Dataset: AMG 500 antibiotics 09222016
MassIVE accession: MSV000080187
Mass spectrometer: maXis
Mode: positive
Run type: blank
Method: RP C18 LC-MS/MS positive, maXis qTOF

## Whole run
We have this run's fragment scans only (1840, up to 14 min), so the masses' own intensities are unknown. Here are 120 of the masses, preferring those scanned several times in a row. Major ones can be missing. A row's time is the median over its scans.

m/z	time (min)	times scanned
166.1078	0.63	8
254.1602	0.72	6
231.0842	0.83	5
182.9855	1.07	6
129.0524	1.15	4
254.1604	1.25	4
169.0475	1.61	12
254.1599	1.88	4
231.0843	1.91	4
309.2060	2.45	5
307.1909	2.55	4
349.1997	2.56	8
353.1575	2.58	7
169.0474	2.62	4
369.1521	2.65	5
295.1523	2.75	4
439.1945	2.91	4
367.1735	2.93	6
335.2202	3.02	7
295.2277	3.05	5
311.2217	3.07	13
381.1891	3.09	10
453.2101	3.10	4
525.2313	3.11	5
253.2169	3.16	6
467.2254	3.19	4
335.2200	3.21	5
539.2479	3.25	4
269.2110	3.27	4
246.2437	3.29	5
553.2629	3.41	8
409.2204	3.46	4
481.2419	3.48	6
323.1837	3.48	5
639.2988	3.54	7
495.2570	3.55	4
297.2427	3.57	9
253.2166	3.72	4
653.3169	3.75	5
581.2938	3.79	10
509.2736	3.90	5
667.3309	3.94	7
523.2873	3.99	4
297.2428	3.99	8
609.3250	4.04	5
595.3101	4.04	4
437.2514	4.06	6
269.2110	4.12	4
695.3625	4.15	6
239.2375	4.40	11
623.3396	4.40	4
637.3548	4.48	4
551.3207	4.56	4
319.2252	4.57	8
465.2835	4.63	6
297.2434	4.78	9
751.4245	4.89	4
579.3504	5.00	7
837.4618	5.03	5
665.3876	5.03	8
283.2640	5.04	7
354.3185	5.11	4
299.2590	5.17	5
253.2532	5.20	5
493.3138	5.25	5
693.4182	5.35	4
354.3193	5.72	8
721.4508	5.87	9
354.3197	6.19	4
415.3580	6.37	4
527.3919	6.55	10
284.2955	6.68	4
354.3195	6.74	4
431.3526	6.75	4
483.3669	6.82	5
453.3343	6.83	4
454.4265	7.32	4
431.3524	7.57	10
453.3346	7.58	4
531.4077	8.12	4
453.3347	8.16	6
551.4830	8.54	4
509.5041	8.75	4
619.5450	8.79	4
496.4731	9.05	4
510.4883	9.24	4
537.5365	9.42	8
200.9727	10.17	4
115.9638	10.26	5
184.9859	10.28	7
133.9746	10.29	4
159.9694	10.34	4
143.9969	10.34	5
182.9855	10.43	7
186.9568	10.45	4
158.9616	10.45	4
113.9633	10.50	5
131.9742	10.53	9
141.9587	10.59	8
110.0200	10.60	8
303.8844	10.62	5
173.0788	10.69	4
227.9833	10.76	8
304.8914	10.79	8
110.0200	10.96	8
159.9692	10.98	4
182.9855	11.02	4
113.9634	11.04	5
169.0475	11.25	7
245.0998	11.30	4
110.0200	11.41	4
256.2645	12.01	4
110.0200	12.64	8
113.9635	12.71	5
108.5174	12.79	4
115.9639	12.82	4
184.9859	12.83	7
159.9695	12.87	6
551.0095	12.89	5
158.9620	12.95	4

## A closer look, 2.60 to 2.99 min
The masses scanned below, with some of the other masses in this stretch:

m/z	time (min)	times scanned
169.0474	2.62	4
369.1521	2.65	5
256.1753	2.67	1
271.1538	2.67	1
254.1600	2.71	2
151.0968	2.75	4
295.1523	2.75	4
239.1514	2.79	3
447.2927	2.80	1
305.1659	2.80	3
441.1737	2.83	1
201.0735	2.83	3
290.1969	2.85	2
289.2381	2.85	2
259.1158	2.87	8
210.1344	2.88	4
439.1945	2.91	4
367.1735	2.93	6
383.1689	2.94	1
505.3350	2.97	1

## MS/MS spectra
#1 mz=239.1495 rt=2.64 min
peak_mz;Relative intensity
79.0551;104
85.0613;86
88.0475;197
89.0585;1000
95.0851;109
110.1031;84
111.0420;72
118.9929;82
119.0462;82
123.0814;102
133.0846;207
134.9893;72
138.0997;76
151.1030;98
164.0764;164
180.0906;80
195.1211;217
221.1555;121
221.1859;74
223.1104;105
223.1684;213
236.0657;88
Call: Tentative composition C10H23O6+. The call may need more than this one scan.

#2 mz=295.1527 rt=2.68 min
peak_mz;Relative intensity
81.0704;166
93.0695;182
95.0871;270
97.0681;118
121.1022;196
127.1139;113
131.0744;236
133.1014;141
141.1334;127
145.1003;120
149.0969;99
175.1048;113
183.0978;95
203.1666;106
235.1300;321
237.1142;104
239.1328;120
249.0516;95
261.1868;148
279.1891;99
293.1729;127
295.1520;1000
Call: Precursor loses C2H4O2 to 235.1300. Tentative composition C14H24NaO5+. A better scan would help confirm this.

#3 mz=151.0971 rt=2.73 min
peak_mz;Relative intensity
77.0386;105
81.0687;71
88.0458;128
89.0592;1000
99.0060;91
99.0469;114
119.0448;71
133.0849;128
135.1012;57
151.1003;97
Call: C6H15O4+; most likely C6H14O4 as [M+H]+. No structure assigned.
Chance of each structure for C6H14O4 [M+H]+:
- Triethylene glycol, OCCOCCOCCO (0.41)
- something else (0.59)

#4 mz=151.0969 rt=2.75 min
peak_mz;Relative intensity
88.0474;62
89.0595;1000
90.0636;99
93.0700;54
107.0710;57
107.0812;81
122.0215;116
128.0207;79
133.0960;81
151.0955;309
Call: C6H15O4+; most likely C6H14O4 as [M+H]+. No structure assigned. A better scan would help confirm this.
Chance of each structure for C6H14O4 [M+H]+:
- Triethylene glycol, OCCOCCOCCO (0.44)
- something else (0.56)

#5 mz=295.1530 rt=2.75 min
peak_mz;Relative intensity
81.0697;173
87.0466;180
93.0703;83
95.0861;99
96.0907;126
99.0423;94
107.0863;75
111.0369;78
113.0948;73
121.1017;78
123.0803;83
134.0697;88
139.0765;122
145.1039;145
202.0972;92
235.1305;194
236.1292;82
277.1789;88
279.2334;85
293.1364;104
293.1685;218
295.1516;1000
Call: Precursor loses C2H4O2 to 235.1305. Tentative composition C14H24NaO5+. A better scan would help confirm this.

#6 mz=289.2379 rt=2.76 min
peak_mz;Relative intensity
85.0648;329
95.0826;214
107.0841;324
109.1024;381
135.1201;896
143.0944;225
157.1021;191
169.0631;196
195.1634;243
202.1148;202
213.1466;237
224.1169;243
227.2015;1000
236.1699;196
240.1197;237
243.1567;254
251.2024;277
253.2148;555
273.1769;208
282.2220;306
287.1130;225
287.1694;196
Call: Tentative composition C16H33O4+.

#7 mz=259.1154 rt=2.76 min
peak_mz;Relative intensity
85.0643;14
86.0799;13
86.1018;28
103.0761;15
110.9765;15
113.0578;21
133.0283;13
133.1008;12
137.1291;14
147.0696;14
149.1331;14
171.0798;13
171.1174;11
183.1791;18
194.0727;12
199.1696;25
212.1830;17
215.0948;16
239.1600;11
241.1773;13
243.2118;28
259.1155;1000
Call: Precursor loses C6H10O4 to 113.0578. Small ions: 171.1174 C13H15+, 133.1008 C10H13+, 103.0761 C5H11O2+.

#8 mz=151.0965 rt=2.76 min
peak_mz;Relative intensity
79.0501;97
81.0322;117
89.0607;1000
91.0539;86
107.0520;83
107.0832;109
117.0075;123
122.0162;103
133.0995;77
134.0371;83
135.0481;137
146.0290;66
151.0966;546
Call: C6H15O4+; most likely C6H14O4 as [M+H]+. No structure assigned. Likely class: Organooxygen compounds.
Chance of each structure for C6H14O4 [M+H]+:
- Triethylene glycol, OCCOCCOCCO (0.39)
- something else (0.61)

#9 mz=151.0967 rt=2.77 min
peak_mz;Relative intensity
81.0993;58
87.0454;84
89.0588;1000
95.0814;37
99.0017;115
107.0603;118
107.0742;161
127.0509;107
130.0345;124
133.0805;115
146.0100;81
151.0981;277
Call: C6H15O4+; most likely C6H14O4 as [M+H]+. No structure assigned. Likely class: Organooxygen compounds.
Chance of each structure for C6H14O4 [M+H]+:
- Triethylene glycol, OCCOCCOCCO (0.49)
- something else (0.51)

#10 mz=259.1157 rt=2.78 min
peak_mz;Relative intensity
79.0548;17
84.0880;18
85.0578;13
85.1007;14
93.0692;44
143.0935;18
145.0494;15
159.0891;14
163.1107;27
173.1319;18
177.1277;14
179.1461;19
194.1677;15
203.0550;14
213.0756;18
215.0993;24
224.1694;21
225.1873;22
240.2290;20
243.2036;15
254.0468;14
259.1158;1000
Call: Small ions: 173.1319 C13H17+, 93.0692 C7H9+, 85.1007 C6H13+, 79.0548 C6H7+.

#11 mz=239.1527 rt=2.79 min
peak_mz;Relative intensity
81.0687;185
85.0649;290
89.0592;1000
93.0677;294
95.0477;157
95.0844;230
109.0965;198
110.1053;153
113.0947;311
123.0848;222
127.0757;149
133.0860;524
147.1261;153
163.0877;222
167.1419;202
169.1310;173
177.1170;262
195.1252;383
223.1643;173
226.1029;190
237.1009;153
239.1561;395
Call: Small ions: 89.0592 C4H9O2+.

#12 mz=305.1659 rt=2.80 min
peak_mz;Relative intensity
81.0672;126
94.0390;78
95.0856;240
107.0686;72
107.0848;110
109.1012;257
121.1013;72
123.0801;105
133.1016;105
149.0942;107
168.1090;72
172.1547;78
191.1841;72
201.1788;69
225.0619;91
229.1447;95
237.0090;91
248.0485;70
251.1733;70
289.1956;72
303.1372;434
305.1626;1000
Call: Small ions: 133.1016 C10H13+, 121.1013 C9H13+, 109.1012 C8H13+, 107.0848 C8H11+, 95.0856 C7H11+.

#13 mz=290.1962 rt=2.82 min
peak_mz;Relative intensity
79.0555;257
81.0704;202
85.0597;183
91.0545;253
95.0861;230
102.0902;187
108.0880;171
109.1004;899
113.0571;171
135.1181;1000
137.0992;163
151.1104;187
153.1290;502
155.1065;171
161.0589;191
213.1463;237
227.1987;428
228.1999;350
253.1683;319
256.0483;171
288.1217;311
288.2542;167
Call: Small ions: 109.1004 C8H13+, 95.0861 C7H11+, 81.0704 C6H9+.

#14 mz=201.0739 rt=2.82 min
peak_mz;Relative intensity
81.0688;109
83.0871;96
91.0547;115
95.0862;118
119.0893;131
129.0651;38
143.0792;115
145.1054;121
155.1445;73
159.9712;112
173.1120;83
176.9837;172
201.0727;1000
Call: Small ions: 129.0651 C5H9N2O2+, 91.0547 C7H7+.

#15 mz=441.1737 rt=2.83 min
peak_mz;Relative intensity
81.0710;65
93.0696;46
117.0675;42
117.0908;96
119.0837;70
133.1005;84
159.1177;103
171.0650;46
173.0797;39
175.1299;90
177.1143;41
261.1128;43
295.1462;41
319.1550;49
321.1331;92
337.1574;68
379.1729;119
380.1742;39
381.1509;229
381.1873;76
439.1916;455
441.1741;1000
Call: Precursor loses C2H4O2 to 381.1509. Tentative composition C19H30NaO10+.

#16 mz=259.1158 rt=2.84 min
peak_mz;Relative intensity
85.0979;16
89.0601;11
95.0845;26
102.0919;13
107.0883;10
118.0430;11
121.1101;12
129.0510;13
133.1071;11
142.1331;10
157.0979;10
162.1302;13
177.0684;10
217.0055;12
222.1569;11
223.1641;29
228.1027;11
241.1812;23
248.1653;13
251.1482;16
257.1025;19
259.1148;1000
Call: Small ions: 102.0919 C5H12NO+, 89.0601 C4H9O2+.

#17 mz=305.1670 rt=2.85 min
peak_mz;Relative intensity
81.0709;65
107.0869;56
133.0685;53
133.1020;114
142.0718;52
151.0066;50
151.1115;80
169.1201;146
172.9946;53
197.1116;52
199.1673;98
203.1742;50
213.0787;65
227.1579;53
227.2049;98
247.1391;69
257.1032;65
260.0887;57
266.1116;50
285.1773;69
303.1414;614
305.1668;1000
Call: Small ions: 133.1020 C10H13+.

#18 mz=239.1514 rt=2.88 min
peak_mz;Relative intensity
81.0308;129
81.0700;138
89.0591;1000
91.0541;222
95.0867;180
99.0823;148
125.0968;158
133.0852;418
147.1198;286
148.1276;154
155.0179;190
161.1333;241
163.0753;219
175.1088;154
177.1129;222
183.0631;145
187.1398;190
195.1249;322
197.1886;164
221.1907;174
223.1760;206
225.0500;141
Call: Small ions: 161.1333 C12H17+, 91.0541 C7H7+, 89.0591 C4H9O2+, 81.0700 C6H9+.

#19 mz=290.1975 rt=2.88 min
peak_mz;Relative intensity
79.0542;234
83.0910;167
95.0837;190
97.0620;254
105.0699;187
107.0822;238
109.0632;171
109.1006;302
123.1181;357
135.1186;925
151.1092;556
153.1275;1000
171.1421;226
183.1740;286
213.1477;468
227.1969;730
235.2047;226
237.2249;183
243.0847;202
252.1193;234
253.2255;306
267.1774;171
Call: Small ions: 109.1006 C8H13+, 79.0542 C6H7+.

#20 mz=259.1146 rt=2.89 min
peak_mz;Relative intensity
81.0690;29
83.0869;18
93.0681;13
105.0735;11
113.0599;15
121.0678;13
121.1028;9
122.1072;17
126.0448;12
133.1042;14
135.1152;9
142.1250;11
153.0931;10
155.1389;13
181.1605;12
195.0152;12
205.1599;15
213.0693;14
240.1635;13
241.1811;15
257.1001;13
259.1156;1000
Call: Small ions: 81.0690 C6H9+.

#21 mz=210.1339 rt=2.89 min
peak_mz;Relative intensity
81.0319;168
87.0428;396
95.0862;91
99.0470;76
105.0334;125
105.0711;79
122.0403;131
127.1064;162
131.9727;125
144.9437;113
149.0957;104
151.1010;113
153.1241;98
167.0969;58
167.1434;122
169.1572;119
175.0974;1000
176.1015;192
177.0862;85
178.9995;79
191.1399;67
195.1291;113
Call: Precursor loses H2O + NH3 to 175.0974. Composition C8H20NO5+; not identified further. A better scan would help confirm this.

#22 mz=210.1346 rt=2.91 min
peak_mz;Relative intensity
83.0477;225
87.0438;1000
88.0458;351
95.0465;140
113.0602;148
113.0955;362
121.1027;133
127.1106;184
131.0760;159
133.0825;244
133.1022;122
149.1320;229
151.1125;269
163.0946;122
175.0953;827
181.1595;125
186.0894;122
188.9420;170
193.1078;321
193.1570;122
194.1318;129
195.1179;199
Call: Precursor loses NH3 to 193.1078. Composition C8H20NO5+; not identified further. A better scan would help confirm this.

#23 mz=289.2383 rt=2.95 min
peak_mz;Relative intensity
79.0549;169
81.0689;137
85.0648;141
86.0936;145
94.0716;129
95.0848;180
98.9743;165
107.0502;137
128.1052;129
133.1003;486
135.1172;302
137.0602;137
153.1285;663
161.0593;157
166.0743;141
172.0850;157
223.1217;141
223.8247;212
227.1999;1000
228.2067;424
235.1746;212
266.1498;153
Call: Tentative composition C16H33O4+.

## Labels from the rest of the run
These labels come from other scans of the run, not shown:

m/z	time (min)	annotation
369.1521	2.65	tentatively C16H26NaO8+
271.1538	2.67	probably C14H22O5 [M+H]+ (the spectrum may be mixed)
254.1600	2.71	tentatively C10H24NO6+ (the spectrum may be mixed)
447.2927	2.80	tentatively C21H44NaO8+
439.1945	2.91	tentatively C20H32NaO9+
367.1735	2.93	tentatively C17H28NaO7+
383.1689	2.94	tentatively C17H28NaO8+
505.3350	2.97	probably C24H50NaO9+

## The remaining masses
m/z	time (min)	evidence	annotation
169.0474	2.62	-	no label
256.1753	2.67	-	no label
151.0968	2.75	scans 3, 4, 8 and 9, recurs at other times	probably C6H14O4 [M+H]+ (perhaps background, or a peak's tail)
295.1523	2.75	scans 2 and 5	tentatively C14H24NaO5+
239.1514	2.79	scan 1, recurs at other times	tentatively C10H23O6+ (perhaps background, or a peak's tail)
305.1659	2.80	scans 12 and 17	no label
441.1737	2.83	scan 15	tentatively C19H30NaO10+
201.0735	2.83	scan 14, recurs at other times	no label (perhaps background, or a peak's tail)
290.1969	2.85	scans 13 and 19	no label
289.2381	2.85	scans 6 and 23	tentatively C16H33O4+
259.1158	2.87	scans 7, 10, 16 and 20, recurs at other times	no label (perhaps background, or a peak's tail)
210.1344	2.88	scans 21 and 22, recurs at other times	probably C8H20NO5+ (perhaps background, or a peak's tail)